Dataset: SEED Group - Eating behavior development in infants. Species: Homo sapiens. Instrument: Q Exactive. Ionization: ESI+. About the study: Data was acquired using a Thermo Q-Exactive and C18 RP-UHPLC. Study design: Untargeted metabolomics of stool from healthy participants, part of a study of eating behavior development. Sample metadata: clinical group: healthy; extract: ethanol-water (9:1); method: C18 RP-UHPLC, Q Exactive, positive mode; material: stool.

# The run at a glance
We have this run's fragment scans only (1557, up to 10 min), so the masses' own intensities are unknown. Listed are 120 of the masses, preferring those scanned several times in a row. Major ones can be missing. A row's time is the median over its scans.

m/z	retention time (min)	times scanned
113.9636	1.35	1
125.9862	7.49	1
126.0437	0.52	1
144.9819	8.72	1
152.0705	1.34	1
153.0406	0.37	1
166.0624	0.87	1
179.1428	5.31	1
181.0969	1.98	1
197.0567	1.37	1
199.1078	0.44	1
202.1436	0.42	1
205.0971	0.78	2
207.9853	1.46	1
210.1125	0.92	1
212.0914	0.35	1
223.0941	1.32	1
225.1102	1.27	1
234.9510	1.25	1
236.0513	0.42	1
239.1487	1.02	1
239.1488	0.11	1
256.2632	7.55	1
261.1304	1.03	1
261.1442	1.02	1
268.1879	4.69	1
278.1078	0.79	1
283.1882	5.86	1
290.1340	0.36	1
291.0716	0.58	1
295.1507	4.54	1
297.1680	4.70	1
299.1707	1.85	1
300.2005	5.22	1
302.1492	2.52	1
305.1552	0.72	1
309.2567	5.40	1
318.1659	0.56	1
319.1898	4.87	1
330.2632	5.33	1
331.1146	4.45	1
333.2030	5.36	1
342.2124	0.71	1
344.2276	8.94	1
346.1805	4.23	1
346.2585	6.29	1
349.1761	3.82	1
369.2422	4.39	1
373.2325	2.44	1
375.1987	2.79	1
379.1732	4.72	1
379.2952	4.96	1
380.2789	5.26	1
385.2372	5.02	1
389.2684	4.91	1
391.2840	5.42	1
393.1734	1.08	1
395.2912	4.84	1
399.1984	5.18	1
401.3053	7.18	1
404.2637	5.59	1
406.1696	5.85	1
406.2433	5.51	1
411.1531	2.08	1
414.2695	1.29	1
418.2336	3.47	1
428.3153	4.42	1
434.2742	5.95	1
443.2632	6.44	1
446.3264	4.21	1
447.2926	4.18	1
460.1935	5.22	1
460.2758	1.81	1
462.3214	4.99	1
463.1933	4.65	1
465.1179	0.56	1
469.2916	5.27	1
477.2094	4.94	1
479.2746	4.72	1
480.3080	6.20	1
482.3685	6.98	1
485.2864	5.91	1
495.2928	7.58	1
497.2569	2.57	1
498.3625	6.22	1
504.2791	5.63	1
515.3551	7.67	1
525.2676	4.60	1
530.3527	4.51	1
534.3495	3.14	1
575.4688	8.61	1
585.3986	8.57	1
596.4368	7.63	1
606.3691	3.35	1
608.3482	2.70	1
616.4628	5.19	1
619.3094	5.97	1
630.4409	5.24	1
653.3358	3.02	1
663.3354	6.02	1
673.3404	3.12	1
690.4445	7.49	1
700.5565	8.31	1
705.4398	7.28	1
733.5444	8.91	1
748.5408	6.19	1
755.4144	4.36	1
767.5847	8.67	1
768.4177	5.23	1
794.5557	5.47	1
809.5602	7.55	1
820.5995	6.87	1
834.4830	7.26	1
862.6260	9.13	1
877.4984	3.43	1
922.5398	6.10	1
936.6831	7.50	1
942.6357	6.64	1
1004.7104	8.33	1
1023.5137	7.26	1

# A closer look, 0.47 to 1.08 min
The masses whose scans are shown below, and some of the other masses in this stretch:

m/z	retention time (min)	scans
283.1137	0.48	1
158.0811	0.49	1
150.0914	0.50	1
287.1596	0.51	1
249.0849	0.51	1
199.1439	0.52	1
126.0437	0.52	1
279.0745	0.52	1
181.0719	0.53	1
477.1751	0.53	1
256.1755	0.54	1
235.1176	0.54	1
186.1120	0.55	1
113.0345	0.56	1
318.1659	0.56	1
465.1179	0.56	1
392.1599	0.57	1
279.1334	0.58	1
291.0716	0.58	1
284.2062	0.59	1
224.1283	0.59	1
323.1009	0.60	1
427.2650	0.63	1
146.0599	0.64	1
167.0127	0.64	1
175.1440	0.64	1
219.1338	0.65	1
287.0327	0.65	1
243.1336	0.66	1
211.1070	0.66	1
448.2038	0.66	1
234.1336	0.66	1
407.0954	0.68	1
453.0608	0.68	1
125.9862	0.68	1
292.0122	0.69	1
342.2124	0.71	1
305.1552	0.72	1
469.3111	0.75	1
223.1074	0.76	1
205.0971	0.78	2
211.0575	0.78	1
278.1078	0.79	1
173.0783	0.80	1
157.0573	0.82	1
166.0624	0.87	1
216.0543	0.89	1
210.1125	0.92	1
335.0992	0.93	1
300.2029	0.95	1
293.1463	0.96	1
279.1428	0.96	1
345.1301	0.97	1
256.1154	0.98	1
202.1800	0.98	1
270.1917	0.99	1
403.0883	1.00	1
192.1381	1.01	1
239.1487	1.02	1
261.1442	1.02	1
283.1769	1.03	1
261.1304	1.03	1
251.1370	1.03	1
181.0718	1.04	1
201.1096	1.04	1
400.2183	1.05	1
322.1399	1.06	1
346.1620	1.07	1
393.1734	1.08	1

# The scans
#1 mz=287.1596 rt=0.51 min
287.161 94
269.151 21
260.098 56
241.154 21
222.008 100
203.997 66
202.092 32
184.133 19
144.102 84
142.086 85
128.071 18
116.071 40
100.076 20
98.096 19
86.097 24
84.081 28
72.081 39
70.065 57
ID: C13H23N2O5+; most likely C13H22N2O5 as [M+H]+. No structure assigned. Estimated probability 0.94. Likely class: Carboxylic acids and derivatives.
Fragment ions:
70.065 C4H8N+
72.081 C4H10N+
84.081 C5H10N+
86.097 C5H12N+
98.096 C6H12N+
100.076 C5H10NO+
116.071 C5H10NO2+
128.071 C6H10NO2+
142.086 C7H12NO2+
144.102 C7H14NO2+
184.133 C10H18NO2+
241.154 C12H21N2O3+ loss of CH2O2
269.151 C13H21N2O4+ loss of H2O
287.161 C13H23N2O5+ precursor

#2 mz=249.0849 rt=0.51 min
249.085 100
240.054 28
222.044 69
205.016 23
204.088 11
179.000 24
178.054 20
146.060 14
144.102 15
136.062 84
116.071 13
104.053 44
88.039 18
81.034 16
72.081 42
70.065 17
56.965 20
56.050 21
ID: Composition C10H14N2NaO4+; not identified further. Another ion of the same compound would help confirm this.

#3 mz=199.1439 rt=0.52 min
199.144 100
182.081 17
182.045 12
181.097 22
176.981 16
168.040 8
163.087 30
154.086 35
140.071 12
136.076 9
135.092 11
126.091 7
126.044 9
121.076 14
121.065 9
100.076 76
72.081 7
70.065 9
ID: Best ion formula, uncertain: C10H19N2O2+. Estimated probability 0.90.
Fragment ions:
70.065 C4H8N+
72.081 C4H10N+
100.076 C5H10NO+ loss of C5H9NO
121.065 C8H9O+
121.076 C7H9N2+
126.091 C7H12NO+ loss of C3H7NO
135.092 C8H11N2+
136.076 C8H10NO+
140.071 C7H10NO2+ loss of C3H9N
154.086 C8H12NO2+ loss of C2H7N
199.144 C10H19N2O2+ precursor

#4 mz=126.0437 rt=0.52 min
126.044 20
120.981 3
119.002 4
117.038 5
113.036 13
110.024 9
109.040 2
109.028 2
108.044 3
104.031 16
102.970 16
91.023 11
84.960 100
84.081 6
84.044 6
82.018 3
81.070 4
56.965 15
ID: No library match. Formula: undetermined. Low-mass fragments fit 110.024 C5H4NO2+, 84.044 C4H6NO+.

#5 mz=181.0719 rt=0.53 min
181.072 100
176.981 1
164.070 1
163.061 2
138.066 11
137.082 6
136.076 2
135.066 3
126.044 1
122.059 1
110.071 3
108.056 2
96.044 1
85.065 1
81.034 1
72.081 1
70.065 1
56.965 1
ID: Level 3: C7H8N4O2 | [M+H]+ | Theobromine or isomer | Cn1cnc2c1c(=O)[nH]c(=O)n2C.
Fragment ions:
108.056 C5H6N3+ loss of C2H3NO2
110.071 C5H8N3+ loss of C2HNO2
135.066 C6H7N4+ loss of CH2O2
137.082 C6H9N4+ loss of CO2
138.066 C6H8N3O+ loss of HNCO
163.061 C7H7N4O+ loss of H2O
181.072 C7H9N4O2+ precursor

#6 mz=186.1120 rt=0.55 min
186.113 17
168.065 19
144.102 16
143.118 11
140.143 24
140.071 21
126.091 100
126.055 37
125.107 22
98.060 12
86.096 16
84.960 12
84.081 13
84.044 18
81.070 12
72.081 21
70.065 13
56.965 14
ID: Composition C9H16NO3+; not identified further. Estimated probability 0.98.
Fragment ions:
70.065 C4H8N+
72.081 C4H10N+
81.070 C6H9+
84.044 C4H6NO+
84.081 C5H10N+
86.096 C5H12N+
98.060 C5H8NO+ loss of C4H8O2
126.055 C6H8NO2+ loss of C3H8O
126.091 C7H12NO+ loss of C2H4O2
140.071 C7H10NO2+ loss of C2H6O
144.102 C7H14NO2+ loss of C2H2O
186.113 C9H16NO3+ precursor

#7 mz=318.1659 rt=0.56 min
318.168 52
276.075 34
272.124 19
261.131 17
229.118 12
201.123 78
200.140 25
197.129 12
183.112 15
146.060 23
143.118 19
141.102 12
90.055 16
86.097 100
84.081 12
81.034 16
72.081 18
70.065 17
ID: C13H24N3O6+; most likely C13H23N3O6 as [M+H]+. No structure assigned. Estimated probability 0.99.
Ranked candidates for C13H23N3O6 [M+H]+:
0.09 Asp-Ile-Ala, CCC(C)C(NC(=O)C(N)CC(=O)O)C(=O)NC(C)C(=O)O
0.06 Leu-Asp-Ala, CC(C)CC(N)C(=O)NC(CC(=O)O)C(=O)NC(C)C(=O)O
0.03 Asp-Leu-Ala, CC(C)CC(NC(=O)C(N)CC(=O)O)C(=O)NC(C)C(=O)O
0.03 Ile-Asp-Ala, CCC(C)C(N)C(=O)NC(CC(=O)O)C(=O)NC(C)C(=O)O
0.79 none of these
Fragment ions:
70.065 C4H8N+
72.081 C4H10N+
81.034 C5H5O+
84.081 C5H10N+
86.097 C5H12N+
90.055 C3H8NO2+
141.102 C7H13N2O+
143.118 C7H15N2O+
146.060 C9H8NO+
183.112 C9H15N2O2+
197.129 C10H17N2O2+
200.140 C9H18N3O2+
201.123 C9H17N2O3+
229.118 C10H17N2O4+ loss of C3H7NO2
272.124 C11H18N3O5+ loss of C2H6O
318.168 C13H24N3O6+ precursor

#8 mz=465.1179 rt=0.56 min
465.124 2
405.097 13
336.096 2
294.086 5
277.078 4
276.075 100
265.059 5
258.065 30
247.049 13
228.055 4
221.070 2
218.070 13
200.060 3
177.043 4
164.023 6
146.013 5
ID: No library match. Formula: undetermined. Mass differences fit C2H4O2 to 405.097.

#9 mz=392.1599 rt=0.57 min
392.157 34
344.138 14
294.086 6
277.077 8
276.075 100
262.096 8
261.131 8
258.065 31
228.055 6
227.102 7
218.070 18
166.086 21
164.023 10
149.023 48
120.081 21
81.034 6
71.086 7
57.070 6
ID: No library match. Formula: undetermined. Low-mass fragments fit 120.081 C8H10N+, 81.034 C5H5O+, 71.086 C5H11+, 57.070 C4H9+. Often a marker: 120.081 (phenylalanine immonium); isomers are possible.

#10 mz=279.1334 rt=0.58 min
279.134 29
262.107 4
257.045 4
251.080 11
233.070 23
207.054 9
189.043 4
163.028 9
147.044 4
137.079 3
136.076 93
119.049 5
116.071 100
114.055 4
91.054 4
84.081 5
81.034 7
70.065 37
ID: [M+H]+ of C14H18N2O4. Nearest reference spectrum tyrosyl-proline, NC(Cc1ccc(O)cc1)C(=O)N1CCCC1C(=O)O; the fit is partial, so an isomer is as likely.
Fragment ions:
70.065 C4H8N+
84.081 C5H10N+
91.054 C7H7+
114.055 C5H8NO2+
116.071 C5H10NO2+
119.049 C8H7O+
136.076 C8H10NO+
147.044 C9H7O2+
262.107 C14H16NO4+ loss of NH3
279.134 C14H19N2O4+ precursor

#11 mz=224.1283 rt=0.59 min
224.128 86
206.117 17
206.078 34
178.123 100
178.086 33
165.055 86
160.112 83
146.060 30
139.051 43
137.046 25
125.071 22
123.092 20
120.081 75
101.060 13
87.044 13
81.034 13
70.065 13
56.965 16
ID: Composition C12H18NO3+; not identified further. Estimated probability 1.00. Likely class: Carboxylic acids and derivatives.
Fragment ions:
70.065 C4H8N+
81.034 C5H5O+
87.044 C4H7O2+
101.060 C5H9O2+
120.081 C8H10N+
146.060 C9H8NO+
160.112 C11H14N+ loss of CH2O2 + H2O
165.055 C9H9O3+ loss of C3H9N
178.086 C10H12NO2+ loss of C2H6O
178.123 C11H16NO+ loss of CH2O2
206.117 C12H16NO2+ loss of H2O
224.128 C12H18NO3+ precursor

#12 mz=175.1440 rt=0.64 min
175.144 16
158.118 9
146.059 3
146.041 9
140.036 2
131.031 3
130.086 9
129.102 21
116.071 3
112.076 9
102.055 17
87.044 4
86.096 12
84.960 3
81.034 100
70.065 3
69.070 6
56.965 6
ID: Composition C8H19N2O2+; not identified further. Estimated probability 0.98.
Fragment ions:
69.070 C5H9+
81.034 C5H5O+
86.096 C5H12N+ loss of C3H7NO2
102.055 C4H8NO2+ loss of C4H11N
112.076 C6H10NO+
129.102 C6H13N2O+ loss of C2H6O
130.086 C6H12NO2+ loss of C2H7N
158.118 C8H16NO2+ loss of NH3
175.144 C8H19N2O2+ precursor

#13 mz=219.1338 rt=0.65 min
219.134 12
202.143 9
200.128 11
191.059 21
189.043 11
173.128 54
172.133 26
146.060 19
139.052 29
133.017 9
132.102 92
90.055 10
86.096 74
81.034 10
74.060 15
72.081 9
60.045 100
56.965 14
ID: C9H19N2O4+; most likely C9H18N2O4 as [M+H]+. No structure assigned. Estimated probability 0.94. Likely class: Carboxylic acids and derivatives.
Fragment ions:
60.045 C2H6NO+
72.081 C4H10N+
74.060 C3H8NO+
81.034 C5H5O+
86.096 C5H12N+
90.055 C3H8NO2+
132.102 C6H14NO2+ loss of C3H5NO2
173.128 C8H17N2O2+ loss of CH2O2
219.134 C9H19N2O4+ precursor

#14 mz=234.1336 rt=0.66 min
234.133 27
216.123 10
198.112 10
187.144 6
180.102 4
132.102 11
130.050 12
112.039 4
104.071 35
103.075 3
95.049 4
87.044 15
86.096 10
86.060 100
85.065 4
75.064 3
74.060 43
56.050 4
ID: Formula C10H19NO5, ion [M+H]+. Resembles Hopantenic acid (CC(C)(CO)C(O)C(=O)NCCCC(=O)O) but not peak for peak; possibly an isomer. Belongs to Organic acids and derivatives > Carboxylic acids and derivatives.
Fragment ions:
85.065 C5H9O+
86.060 C4H8NO+
87.044 C4H7O2+
95.049 C6H7O+
103.075 C5H11O2+
104.071 C4H10NO2+
112.039 C5H6NO2+
130.050 C5H8NO3+
180.102 C10H14NO2+ loss of 3 H2O
198.112 C10H16NO3+ loss of 2 H2O
216.123 C10H18NO4+ loss of H2O
234.133 C10H20NO5+ precursor

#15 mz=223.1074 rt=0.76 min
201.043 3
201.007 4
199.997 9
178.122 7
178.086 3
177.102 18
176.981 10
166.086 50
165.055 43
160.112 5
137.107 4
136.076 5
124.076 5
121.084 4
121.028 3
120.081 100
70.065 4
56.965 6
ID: C11H14N2O3, [M+H]+: Glycyl-L-phenylalanine or an isomer (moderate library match). NCC(=O)NC(Cc1ccccc1)C(=O)O. Compound class: Carboxylic acids and derivatives.
Fragment ions:
120.081 C8H10N+
165.055 C9H9O3+ loss of C2H6N2
166.086 C9H12NO2+ loss of C2H3NO
177.102 C10H13N2O+ loss of CH2O2

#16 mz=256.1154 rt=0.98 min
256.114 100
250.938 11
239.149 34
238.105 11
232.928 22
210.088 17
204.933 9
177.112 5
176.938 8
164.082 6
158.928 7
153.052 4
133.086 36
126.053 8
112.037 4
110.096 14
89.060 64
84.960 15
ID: C10H19NNaO5+; most likely C10H19NO5 as [M+Na]+. No structure assigned. Estimated probability 0.93.
Ranked candidates for C10H19NO5 [M+Na]+:
0.28 Hopantenic acid, CC(C)(CO)C(O)C(=O)NCCCC(=O)O
0.08 CC(CNC(=O)C(O)C(C)(C)CO)C(=O)O
0.64 none of these
Fragment ions:
89.060 C4H9O2+
110.096 C7H12N+
112.037 C3H7NNaO2+
126.053 C4H9NNaO2+
153.052 C6H10NaO3+
177.112 C8H17O4+ loss of C2H2NNaO
238.105 C10H17NNaO4+ loss of H2O
256.114 C10H19NNaO5+ precursor

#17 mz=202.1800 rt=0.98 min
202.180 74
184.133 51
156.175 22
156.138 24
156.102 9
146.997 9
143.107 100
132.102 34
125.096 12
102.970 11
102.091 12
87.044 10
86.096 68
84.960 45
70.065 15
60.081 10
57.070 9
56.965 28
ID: Best ion formula, uncertain: C11H24NO2+. Estimated probability 0.63.
Fragment ions:
57.070 C4H9+
60.081 C3H10N+
70.065 C4H8N+
86.096 C5H12N+
87.044 C4H7O2+
102.091 C5H12NO+
125.096 C8H13O+
132.102 C6H14NO2+ loss of C5H10
143.107 C8H15O2+ loss of C3H9N
156.138 C9H18NO+ loss of C2H6O
156.175 C10H22N+ loss of CH2O2
202.180 C11H24NO2+ precursor

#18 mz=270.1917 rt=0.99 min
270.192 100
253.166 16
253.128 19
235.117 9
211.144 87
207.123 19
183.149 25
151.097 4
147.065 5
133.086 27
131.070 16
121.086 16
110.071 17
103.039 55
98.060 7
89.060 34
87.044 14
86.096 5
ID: C12H24N5O2+; most likely C12H23N5O2 as [M+H]+. No structure assigned. Estimated probability 0.71.
Ranked candidates for C12H23N5O2 [M+H]+:
0.30 cyclo(L-Leu-Arg), CC(C)CC1NC(=O)C(CCCNC(=N)N)NC1=O
0.05 CCC(C)C1NC(=O)C(CCCNC(=N)N)NC1=O (in silico)
0.65 none of these
Fragment ions:
86.096 C5H12N+
87.044 C4H7O2+
98.060 C5H8NO+
110.071 C5H8N3+
183.149 C10H19N2O+ loss of C2H5N3O
211.144 C11H19N2O2+ loss of CH5N3
253.166 C12H21N4O2+ loss of NH3
270.192 C12H24N5O2+ precursor

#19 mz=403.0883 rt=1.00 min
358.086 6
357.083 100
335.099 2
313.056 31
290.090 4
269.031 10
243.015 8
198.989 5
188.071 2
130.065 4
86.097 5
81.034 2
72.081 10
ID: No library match. Formula candidates: C16H20ClN2O8+ 0.11. Mass differences fit CH2O2 to 357.083. Low-mass fragments fit 86.097 C5H12N+, 72.081 C4H10N+.

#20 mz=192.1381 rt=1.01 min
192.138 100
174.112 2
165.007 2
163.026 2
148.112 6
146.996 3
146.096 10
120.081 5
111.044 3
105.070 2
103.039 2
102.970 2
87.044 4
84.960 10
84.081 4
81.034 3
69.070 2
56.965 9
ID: Best ion formula, uncertain: C12H18NO+. Estimated probability 0.69.
Fragment ions:
69.070 C5H9+
81.034 C5H5O+
84.081 C5H10N+
105.070 C8H9+ loss of C4H9NO
120.081 C8H10N+ loss of C4H8O
146.096 C10H12N+ loss of C2H6O
148.112 C10H14N+ loss of C2H4O
192.138 C12H18NO+ precursor

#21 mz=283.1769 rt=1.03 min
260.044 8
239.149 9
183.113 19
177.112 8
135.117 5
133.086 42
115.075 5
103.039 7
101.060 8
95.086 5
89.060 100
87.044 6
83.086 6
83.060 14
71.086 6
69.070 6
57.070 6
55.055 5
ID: Tentatively Hexaethylene glycol, OCCOCCOCCOCCOCCOCCO or a related isomer (C12H26O7, [M+H]+). Estimated probability 0.65. Likely class: Organooxygen compounds.
Ranked candidates for C12H26O7 [M+H]+:
0.45 Hexaethylene glycol, OCCOCCOCCOCCOCCOCCO
0.55 none of these
Fragment ions:
55.055 C4H7+
57.070 C4H9+
69.070 C5H9+
71.086 C5H11+
83.086 C6H11+
87.044 C4H7O2+
89.060 C4H9O2+
95.086 C7H11+
101.060 C5H9O2+
103.039 C4H7O3+
115.075 C6H11O2+
135.117 C10H15+
177.112 C8H17O4+
239.149 C10H23O6+ loss of C2H4O

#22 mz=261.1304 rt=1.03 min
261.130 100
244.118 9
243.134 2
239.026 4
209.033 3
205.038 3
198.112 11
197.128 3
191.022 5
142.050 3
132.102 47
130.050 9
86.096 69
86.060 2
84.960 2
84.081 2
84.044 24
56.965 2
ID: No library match. Formula: undetermined. Low-mass fragments fit 86.096 C5H12N+, 84.044 C4H6NO+. Often a marker: 86.096 (leucine or isoleucine immonium), 84.044 (glutamate or glutamine fragment); isomers are possible.

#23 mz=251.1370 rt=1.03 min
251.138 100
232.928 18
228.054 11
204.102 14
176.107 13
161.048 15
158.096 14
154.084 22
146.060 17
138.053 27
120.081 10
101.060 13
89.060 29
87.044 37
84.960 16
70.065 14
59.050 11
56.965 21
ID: Best ion formula, uncertain: C11H20N2NaO3+. This scan alone may not settle the call. Estimated probability 0.72.
Fragment ions:
59.050 C3H7O+
70.065 C4H8N+
87.044 C4H7O2+
101.060 C5H9O2+
120.081 C8H10N+
138.053 C5H9NNaO2+
146.060 C9H8NO+
154.084 C6H13NNaO2+ loss of C5H7NO
158.096 C11H12N+
176.107 C11H14NO+
251.138 C11H20N2NaO3+ precursor

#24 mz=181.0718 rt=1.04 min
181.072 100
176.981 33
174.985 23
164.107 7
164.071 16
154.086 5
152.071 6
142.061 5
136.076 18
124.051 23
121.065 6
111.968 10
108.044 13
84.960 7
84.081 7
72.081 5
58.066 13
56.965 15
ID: C7H9N4O2+; most likely C7H8N4O2 as [M+H]+. No structure assigned.

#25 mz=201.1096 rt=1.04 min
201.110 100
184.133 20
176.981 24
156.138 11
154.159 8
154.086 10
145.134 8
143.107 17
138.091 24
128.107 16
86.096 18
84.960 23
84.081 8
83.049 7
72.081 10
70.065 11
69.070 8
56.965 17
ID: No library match. Formula: undetermined. Low-mass fragments fit 84.081 C5H10N+, 72.081 C4H10N+, 70.065 C4H8N+. Often a marker: 84.081 (lysine or pipecolate immonium), 70.065 (proline immonium); isomers are possible.

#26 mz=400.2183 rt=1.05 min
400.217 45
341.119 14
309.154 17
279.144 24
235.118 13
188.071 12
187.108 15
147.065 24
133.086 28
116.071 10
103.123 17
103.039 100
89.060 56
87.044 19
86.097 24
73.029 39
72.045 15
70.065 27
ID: Best ion formula, uncertain: C16H34NO10+. Estimated probability 0.81.
Fragment ions:
73.029 C3H5O2+
87.044 C4H7O2+
89.060 C4H9O2+
103.039 C4H7O3+
147.065 C6H11O4+
188.071 C11H10NO2+
235.118 C10H19O6+
279.144 C12H23O7+
309.154 C13H25O8+ loss of C3H9NO2
400.217 C16H34NO10+ precursor

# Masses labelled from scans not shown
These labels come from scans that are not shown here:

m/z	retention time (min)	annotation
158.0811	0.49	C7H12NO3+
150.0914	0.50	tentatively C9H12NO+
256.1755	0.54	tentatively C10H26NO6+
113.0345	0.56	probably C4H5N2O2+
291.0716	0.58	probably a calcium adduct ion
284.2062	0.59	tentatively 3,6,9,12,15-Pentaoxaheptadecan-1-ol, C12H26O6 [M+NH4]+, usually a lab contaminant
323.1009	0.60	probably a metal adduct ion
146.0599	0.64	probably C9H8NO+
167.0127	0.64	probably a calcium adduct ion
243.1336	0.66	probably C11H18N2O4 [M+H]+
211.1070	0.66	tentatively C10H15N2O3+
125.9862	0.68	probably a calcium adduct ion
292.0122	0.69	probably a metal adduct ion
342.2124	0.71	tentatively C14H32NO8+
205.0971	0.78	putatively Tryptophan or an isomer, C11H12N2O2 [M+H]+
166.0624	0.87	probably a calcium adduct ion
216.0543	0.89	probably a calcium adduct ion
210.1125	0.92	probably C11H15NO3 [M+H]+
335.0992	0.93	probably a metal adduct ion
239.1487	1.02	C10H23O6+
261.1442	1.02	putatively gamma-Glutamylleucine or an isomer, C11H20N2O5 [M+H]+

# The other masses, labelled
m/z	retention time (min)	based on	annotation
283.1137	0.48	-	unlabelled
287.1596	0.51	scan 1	probably C13H22N2O5 [M+H]+
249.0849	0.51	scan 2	probably C10H14N2NaO4+
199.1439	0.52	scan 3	tentatively C10H19N2O2+
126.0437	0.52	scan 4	unlabelled
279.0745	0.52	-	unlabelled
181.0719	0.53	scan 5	tentatively Theobromine or an isomer, C7H8N4O2 [M+H]+
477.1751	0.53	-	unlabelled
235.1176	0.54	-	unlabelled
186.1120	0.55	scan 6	C9H16NO3+
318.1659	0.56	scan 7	probably C13H23N3O6 [M+H]+
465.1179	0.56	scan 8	unlabelled
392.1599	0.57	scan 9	unlabelled
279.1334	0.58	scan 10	tentatively tyrosyl-proline or an isomer, C14H18N2O4 [M+H]+
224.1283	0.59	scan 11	C12H18NO3+
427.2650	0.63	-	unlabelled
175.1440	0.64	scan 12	C8H19N2O2+
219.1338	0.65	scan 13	probably C9H18N2O4 [M+H]+
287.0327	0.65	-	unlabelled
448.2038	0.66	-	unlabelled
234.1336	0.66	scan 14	tentatively Hopantenic acid or an isomer, C10H19NO5 [M+H]+
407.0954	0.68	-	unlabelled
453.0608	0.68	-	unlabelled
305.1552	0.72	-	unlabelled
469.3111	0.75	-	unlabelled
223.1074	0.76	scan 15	tentatively Glycyl-L-phenylalanine or an isomer, C11H14N2O3 [M+H]+
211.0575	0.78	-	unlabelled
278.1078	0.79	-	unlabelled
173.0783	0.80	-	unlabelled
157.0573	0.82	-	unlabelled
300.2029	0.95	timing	probably [M+NH4]+ of the molecule that gives 283.1769 (tentatively Hexaethylene glycol or an isomer), usually a lab contaminant
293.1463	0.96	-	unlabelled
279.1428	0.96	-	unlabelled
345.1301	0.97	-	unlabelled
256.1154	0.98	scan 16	probably C10H19NO5 [M+Na]+
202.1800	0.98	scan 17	tentatively C11H24NO2+
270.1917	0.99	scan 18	probably C12H23N5O2 [M+H]+
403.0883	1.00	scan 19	unlabelled
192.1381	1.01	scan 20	tentatively C12H18NO+
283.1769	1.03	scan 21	tentatively Hexaethylene glycol or an isomer, C12H26O7 [M+H]+, usually a lab contaminant
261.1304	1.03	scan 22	unlabelled
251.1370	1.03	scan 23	tentatively C11H20N2NaO3+
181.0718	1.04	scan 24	probably C7H8N4O2 [M+H]+
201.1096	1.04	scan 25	unlabelled
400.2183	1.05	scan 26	tentatively C16H34NO10+
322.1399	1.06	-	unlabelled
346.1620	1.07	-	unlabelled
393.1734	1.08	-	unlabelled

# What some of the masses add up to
- At 1.03 min, 2 masses probably come from one molecule, tentatively Hexaethylene glycol or an isomer (C12H26O7), usually a lab contaminant: 283.1769 [M+H]+ and 300.2029 [M+NH4]+.